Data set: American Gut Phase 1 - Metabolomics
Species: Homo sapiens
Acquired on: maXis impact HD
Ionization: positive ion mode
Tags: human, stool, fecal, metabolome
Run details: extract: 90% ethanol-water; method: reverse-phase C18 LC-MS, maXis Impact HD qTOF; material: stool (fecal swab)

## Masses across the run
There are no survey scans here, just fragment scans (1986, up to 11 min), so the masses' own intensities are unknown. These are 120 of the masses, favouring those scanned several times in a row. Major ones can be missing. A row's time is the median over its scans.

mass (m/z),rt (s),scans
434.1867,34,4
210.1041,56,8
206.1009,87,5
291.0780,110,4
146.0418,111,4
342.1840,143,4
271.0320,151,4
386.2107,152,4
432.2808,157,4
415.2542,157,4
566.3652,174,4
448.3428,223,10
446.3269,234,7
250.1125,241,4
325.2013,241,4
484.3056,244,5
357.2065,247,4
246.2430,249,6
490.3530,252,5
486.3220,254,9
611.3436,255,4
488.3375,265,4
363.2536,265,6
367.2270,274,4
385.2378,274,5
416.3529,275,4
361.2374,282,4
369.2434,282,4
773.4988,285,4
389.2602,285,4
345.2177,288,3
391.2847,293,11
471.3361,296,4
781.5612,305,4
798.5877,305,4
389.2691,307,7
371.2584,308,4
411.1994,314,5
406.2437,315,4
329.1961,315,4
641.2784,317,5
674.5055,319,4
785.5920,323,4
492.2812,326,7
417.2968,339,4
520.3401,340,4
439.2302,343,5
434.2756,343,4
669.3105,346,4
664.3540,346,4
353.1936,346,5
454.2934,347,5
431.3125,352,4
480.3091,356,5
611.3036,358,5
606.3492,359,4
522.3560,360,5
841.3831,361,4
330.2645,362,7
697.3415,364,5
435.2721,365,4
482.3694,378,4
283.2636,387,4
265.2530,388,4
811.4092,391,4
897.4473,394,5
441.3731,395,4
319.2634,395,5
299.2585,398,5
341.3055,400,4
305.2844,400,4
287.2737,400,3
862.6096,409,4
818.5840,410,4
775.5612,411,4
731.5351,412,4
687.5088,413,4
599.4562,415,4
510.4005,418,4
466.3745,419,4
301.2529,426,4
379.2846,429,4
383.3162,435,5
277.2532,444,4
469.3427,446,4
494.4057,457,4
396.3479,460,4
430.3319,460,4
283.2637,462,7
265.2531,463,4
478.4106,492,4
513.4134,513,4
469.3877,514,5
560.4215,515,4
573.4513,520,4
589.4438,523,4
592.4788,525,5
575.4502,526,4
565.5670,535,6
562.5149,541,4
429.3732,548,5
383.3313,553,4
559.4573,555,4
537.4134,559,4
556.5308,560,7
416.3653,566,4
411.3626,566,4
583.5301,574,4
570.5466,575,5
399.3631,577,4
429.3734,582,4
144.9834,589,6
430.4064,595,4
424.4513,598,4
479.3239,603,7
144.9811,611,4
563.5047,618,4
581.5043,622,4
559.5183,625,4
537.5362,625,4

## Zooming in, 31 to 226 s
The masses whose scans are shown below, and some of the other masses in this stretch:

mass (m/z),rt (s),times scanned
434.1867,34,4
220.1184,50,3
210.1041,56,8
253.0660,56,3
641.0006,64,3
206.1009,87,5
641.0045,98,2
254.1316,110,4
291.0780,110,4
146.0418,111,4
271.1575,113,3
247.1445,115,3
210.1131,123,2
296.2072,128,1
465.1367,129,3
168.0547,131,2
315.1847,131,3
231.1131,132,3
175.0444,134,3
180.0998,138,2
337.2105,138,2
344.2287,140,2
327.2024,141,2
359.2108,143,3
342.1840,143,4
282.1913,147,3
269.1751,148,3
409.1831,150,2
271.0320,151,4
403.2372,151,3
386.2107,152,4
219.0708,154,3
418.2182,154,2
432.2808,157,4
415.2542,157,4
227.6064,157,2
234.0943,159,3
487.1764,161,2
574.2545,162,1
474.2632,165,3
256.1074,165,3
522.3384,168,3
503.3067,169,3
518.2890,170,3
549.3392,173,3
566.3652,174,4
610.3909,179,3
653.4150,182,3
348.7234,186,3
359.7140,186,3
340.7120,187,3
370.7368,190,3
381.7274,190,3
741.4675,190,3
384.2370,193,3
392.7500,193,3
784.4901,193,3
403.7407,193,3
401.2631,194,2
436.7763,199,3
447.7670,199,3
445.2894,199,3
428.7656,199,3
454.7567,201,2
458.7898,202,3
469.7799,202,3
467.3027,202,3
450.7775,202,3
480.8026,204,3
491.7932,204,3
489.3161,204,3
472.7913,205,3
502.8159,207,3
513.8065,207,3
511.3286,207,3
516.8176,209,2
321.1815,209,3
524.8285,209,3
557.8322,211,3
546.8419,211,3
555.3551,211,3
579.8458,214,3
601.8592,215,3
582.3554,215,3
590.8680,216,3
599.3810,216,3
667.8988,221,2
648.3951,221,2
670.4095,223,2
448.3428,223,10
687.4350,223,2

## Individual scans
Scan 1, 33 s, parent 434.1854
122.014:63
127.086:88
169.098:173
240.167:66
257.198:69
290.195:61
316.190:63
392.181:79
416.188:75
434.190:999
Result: Small ions: 169.098 C8H13N2O2+.

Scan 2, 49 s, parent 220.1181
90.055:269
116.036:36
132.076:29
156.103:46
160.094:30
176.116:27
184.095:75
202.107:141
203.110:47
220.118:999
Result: Composition C9H18NO5+; not identified further. A better scan would help confirm this.

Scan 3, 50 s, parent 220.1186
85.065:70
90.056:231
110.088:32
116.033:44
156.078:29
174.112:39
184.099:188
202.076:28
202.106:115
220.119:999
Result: Composition C9H18NO5+; not identified further. A better scan would help confirm this.

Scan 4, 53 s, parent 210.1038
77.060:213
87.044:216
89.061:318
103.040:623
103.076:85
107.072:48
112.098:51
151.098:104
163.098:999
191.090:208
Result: Not annotated.

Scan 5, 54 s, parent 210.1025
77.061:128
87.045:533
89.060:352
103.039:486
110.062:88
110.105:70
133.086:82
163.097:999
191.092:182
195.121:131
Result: Small ions: 89.060 C4H9O2+, 87.045 C4H7O2+, 77.061 C3H9O2+. Often a marker: 89.060 (polyethylene glycol unit); isomers are possible.

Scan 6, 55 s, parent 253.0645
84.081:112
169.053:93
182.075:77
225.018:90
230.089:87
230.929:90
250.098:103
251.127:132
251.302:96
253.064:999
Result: Ion formula probably C11H13N2O3S+. Another ion of the same compound would help confirm this.

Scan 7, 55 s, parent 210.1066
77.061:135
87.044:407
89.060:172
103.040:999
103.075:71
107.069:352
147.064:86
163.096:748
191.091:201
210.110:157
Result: No annotation.

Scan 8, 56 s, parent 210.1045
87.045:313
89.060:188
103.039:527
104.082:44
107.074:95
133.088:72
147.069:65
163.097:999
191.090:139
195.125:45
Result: Unknown.

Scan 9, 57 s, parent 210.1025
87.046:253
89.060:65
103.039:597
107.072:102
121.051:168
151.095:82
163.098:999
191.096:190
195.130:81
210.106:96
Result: Small ions: 89.060 C4H9O2+.

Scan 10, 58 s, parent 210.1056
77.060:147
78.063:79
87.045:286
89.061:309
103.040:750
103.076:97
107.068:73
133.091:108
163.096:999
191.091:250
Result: No annotation.

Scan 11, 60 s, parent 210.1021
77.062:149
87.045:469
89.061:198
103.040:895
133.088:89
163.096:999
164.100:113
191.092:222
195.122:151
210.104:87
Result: Small ions: 87.045 C4H7O2+.

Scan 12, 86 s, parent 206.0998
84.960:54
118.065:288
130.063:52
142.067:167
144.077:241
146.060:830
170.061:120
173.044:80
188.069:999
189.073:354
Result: Small ions: 144.077 C5H10N3O2+, 118.065 C8H8N+.

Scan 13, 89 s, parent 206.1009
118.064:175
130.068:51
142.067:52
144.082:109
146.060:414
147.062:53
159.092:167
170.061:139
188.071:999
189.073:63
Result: Small ions: 144.082 C10H10N+.

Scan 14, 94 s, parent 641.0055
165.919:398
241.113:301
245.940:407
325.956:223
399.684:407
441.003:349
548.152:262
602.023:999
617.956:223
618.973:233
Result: Reads as inorganic or metal-containing ion.

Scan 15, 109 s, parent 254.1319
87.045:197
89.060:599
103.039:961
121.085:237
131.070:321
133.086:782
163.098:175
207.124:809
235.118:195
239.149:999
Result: No confident match or formula.

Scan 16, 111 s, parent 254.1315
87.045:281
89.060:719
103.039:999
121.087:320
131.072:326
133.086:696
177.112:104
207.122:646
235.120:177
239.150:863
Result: Unknown.

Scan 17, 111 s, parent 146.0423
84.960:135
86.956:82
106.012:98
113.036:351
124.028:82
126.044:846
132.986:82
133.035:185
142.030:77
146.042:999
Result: No annotation.

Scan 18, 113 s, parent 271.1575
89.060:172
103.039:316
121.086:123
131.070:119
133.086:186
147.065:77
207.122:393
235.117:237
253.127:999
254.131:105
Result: Small ions: 121.086 C5H13O3+.

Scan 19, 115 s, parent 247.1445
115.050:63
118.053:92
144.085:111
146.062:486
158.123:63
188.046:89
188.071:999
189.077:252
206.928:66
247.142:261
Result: Composition C14H19N2O2+; not identified further. A better scan would help confirm this.
Peaks:
115.050: C4H7N2O2+
188.071: C11H10NO2+ (C3H9N lost)
247.142: precursor

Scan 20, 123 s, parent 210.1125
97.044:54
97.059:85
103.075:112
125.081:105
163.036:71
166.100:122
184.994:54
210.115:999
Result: Ion formula probably C11H16NO3+. A better scan would help confirm this.

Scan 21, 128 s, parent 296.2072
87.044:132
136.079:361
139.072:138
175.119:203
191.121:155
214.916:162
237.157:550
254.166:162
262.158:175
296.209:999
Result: Small ions: 87.044 C4H7O2+.

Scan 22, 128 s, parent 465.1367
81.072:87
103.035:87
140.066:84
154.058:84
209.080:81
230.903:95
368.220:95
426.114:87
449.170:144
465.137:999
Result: Ion formula probably C20H26NaO11+. A better scan would help confirm this.

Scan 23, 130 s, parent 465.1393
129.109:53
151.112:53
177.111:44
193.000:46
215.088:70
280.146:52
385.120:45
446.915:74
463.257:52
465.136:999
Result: Ion formula probably C20H26NaO11+. A better scan would help confirm this.

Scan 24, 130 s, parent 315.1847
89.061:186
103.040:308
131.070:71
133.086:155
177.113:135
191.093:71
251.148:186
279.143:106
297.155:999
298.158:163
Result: Reads as magnesium adduct ion (MgC15H31O3S+).

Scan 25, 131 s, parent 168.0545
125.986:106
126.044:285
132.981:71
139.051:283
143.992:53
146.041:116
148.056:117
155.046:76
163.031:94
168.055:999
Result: Precursor loses C2H2O to 126.044.

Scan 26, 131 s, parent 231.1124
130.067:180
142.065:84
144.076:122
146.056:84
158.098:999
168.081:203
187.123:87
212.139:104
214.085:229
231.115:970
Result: Formula candidates: C13H15N2O2+ 0.73. The first would be C13H14N2O2 as [M+H]+. If C13H15N2O2+: fragments: 187.123 C12H15N2+, 168.081 C12H10N+, 158.098 C11H12N+, 142.065 C10H8N+. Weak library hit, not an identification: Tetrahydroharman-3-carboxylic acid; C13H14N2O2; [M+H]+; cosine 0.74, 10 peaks.

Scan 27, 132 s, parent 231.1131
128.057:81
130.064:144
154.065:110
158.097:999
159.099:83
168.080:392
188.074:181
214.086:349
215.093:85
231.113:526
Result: [M+H]+ of C13H14N2O2, probably Tetrahydroharman-3-carboxylic acid, CC1NC(C(=O)O)Cc2c1[nH]c1ccccc21. A better scan would help confirm this.
Chance of each structure for C13H14N2O2 [M+H]+:
Tetrahydroharman-3-carboxylic acid, CC1NC(C(=O)O)Cc2c1[nH]c1ccccc21 (0.77)
none of these (0.23)
Peaks:
154.065: C11H8N+ (C2H7NO2 lost)
158.097: C11H12N+ (C2H3NO2 lost)
214.086: C13H12NO2+ (NH3 lost)
231.113: precursor

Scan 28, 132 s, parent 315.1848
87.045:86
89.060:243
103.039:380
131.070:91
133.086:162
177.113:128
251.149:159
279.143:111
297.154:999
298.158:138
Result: Reads as magnesium adduct ion (MgC15H31O3S+).

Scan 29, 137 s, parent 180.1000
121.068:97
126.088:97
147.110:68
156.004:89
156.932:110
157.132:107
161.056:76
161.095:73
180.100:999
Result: Ion formula probably C8H15NNaO2+. A better scan would help confirm this.

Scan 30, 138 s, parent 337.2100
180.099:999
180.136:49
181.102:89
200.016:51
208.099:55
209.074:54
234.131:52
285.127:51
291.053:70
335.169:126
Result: Ion formula probably C16H30N2NaO4+. A better scan would help confirm this.

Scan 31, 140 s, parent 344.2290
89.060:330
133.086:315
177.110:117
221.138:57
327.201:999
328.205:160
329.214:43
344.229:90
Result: [M+NH4]+ of C14H30O8, probably heptaethylene glycol, OCCOCCOCCOCCOCCOCCOCCO. Class: Organooxygen compounds. A better scan would help confirm this.
Chance of each structure for C14H30O8 [M+NH4]+:
heptaethylene glycol, OCCOCCOCCOCCOCCOCCOCCO (0.88)
none of these (0.12)
Peaks:
89.060: C4H9O2+
133.086: C6H13O3+
327.201: C14H31O8+ (NH3 lost)
344.229: precursor

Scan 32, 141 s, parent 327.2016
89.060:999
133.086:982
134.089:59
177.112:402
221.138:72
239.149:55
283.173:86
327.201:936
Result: Comes out with scan 31, and together they fit one molecule, C14H30O8, as [M+NH4]+ there and [M+H]+ here. Best structure, with high confidence: heptaethylene glycol, OCCOCCOCCOCCOCCOCCOCCO (C14H30O8, [M+H]+).
Chance of each structure for C14H30O8 [M+H]+:
heptaethylene glycol, OCCOCCOCCOCCOCCOCCOCCO (0.96)
none of these (0.04)
Peaks:
89.060: C4H9O2+
133.086: C6H13O3+
177.112: C8H17O4+
239.149: C10H23O6+ (C4H8O2 lost)
327.201: precursor

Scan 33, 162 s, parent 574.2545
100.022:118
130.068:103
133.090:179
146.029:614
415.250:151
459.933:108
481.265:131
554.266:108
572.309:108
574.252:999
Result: Unassigned.

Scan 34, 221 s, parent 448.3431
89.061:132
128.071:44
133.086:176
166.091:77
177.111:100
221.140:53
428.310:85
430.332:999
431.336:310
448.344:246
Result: Composition C27H46NO4+; not identified further. A better scan would help confirm this.
Peaks:
128.071: C6H10NO2+
430.332: C27H44NO3+ (H2O lost)
448.344: precursor

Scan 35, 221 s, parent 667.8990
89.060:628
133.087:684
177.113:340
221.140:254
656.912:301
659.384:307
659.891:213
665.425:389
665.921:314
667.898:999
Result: Small ions: 133.087 C6H13O3+, 89.060 C4H9O2+. Often a marker: 133.087 (polyethylene glycol unit), 89.060 (polyethylene glycol unit); isomers are possible.

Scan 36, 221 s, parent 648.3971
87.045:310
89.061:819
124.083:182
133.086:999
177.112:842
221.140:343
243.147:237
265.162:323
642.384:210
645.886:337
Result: Ion formula probably C32H58NO12+. A better scan would help confirm this.
Peaks:
87.045: C4H7O2+
89.061: C4H9O2+
133.086: C6H13O3+
177.112: C8H17O4+

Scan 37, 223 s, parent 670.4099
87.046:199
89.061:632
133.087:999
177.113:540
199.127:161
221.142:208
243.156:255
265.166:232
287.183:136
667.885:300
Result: Small ions: 133.087 C6H13O3+, 89.061 C4H9O2+. Often a marker: 133.087 (polyethylene glycol unit), 89.061 (polyethylene glycol unit); isomers are possible.

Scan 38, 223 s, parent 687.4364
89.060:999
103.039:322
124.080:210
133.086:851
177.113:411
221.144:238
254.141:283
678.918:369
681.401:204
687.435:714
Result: Small ions: 103.039 C4H7O3+, 89.060 C4H9O2+. Often a marker: 89.060 (polyethylene glycol unit); isomers are possible.

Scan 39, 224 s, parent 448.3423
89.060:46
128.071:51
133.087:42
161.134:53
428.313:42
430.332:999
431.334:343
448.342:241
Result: Composition C27H46NO4+; not identified further. A better scan would help confirm this.
Peaks:
128.071: C6H10NO2+
430.332: C27H44NO3+ (H2O lost)
448.342: precursor

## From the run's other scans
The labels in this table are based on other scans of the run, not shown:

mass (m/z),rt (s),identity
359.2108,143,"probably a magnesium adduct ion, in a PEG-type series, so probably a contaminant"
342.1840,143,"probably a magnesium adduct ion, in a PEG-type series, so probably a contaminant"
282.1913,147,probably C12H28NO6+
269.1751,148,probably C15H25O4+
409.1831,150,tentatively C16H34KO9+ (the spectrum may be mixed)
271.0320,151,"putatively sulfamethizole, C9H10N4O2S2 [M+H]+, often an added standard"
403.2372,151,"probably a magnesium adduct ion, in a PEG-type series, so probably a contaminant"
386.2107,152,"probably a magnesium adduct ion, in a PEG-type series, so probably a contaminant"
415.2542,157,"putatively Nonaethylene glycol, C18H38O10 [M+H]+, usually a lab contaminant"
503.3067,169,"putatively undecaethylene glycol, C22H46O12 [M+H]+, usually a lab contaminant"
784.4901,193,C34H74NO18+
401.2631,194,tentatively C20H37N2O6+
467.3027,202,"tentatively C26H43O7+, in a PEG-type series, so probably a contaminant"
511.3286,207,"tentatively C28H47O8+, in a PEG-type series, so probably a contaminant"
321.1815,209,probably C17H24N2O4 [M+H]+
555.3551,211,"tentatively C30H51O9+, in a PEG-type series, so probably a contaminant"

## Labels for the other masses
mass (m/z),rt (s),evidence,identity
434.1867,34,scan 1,unknown
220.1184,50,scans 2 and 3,probably C9H18NO5+
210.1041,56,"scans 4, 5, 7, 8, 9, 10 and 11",unknown
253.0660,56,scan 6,tentatively C11H13N2O3S+
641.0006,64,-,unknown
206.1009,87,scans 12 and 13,unknown
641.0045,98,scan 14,probably an inorganic or metal-containing ion
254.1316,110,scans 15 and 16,unknown
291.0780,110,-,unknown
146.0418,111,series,"probably a PEG-type polymer or detergent, one of a series 44.026 Da apart in neutral mass"
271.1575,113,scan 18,unknown
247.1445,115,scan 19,probably C14H19N2O2+
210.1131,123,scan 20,tentatively C11H16NO3+
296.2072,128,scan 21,unknown
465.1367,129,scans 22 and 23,tentatively C20H26NaO11+
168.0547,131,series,"probably a PEG-type polymer or detergent, one of a series 44.026 Da apart in neutral mass"
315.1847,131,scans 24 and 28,"probably a magnesium adduct ion, in a PEG-type series, so probably a contaminant"
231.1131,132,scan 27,"likely Tetrahydroharman-3-carboxylic acid, C13H14N2O2 [M+H]+"
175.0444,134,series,"probably a PEG-type polymer or detergent, one of a series 44.026 Da apart in neutral mass"
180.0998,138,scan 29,tentatively C8H15NNaO2+
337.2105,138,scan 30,tentatively C16H30N2NaO4+
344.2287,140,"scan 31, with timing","probably [M+NH4]+ of the molecule that gives 327.2024 (heptaethylene glycol), usually a lab contaminant"
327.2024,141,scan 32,"heptaethylene glycol, C14H30O8 [M+H]+, usually a lab contaminant"
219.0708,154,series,"probably a PEG-type polymer or detergent, one of a series 44.026 Da apart in neutral mass"
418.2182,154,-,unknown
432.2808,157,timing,"probably [M+NH4]+ of the molecule that gives 415.2542 (putatively Nonaethylene glycol), usually a lab contaminant"
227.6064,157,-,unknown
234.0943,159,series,"probably a PEG-type polymer or detergent, one of a series 44.026 Da apart in neutral mass"
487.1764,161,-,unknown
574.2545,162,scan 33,unknown
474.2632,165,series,"probably a PEG-type polymer or detergent, one of a series 44.026 Da apart in neutral mass"
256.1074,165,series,"probably a PEG-type polymer or detergent, one of a series 44.026 Da apart in neutral mass"
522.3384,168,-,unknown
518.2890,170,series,"probably a PEG-type polymer or detergent, one of a series 44.026 Da apart in neutral mass"
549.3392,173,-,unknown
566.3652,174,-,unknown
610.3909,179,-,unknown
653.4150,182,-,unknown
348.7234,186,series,"probably a PEG-type polymer or detergent, one of a series 44.026 Da apart in neutral mass"
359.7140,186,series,"probably a PEG-type polymer or detergent, one of a series 44.026 Da apart in neutral mass"
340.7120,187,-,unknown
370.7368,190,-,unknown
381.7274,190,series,"probably a PEG-type polymer or detergent, one of a series 44.026 Da apart in neutral mass"
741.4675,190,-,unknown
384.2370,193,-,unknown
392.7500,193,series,"probably a PEG-type polymer or detergent, one of a series 44.026 Da apart in neutral mass"
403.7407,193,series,"probably a PEG-type polymer or detergent, one of a series 44.026 Da apart in neutral mass"
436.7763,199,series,"probably a PEG-type polymer or detergent, one of a series 44.026 Da apart in neutral mass"
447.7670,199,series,"probably a PEG-type polymer or detergent, one of a series 44.026 Da apart in neutral mass"
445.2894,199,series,"probably a PEG-type polymer or detergent, one of a series 44.026 Da apart in neutral mass"
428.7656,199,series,"probably a PEG-type polymer or detergent, one of a series 44.026 Da apart in neutral mass"
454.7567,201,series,"probably a PEG-type polymer or detergent, one of a series 44.026 Da apart in neutral mass"
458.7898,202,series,"probably a PEG-type polymer or detergent, one of a series 44.026 Da apart in neutral mass"
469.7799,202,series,"probably a PEG-type polymer or detergent, one of a series 44.026 Da apart in neutral mass"
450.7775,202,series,"probably a PEG-type polymer or detergent, one of a series 44.026 Da apart in neutral mass"
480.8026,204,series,"probably a PEG-type polymer or detergent, one of a series 44.026 Da apart in neutral mass"
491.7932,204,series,"probably a PEG-type polymer or detergent, one of a series 44.026 Da apart in neutral mass"
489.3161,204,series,"probably a PEG-type polymer or detergent, one of a series 44.026 Da apart in neutral mass"
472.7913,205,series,"probably a PEG-type polymer or detergent, one of a series 44.026 Da apart in neutral mass"
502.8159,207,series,"probably a PEG-type polymer or detergent, one of a series 44.026 Da apart in neutral mass"
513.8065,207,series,"probably a PEG-type polymer or detergent, one of a series 44.026 Da apart in neutral mass"
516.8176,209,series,"probably a PEG-type polymer or detergent, one of a series 44.026 Da apart in neutral mass"
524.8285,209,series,"probably a PEG-type polymer or detergent, one of a series 44.026 Da apart in neutral mass"
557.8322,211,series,"probably a PEG-type polymer or detergent, one of a series 44.026 Da apart in neutral mass"
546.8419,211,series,"probably a PEG-type polymer or detergent, one of a series 44.026 Da apart in neutral mass"
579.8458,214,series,"probably a PEG-type polymer or detergent, one of a series 44.026 Da apart in neutral mass"
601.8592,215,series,"probably a PEG-type polymer or detergent, one of a series 44.026 Da apart in neutral mass"
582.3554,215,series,"probably a PEG-type polymer or detergent, one of a series 44.026 Da apart in neutral mass"
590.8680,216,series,"probably a PEG-type polymer or detergent, one of a series 44.026 Da apart in neutral mass"
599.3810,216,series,"probably a PEG-type polymer or detergent, one of a series 44.026 Da apart in neutral mass"
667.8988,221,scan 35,unknown
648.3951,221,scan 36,"tentatively C32H58NO12+, in a PEG-type series, so probably a contaminant"
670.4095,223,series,"probably a PEG-type polymer or detergent, one of a series 44.026 Da apart in neutral mass"
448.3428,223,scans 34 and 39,probably C27H46NO4+
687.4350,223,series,"probably a PEG-type polymer or detergent, one of a series 44.026 Da apart in neutral mass"

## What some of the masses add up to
- At 141 s, 2 masses probably come from one molecule, heptaethylene glycol (C14H30O8), usually a lab contaminant: 327.2024 [M+H]+ and 344.2287 [M+NH4]+.
- At 157 s, 2 masses probably come from one molecule, putatively Nonaethylene glycol (C18H38O10), usually a lab contaminant: 415.2542 [M+H]+ and 432.2808 [M+NH4]+.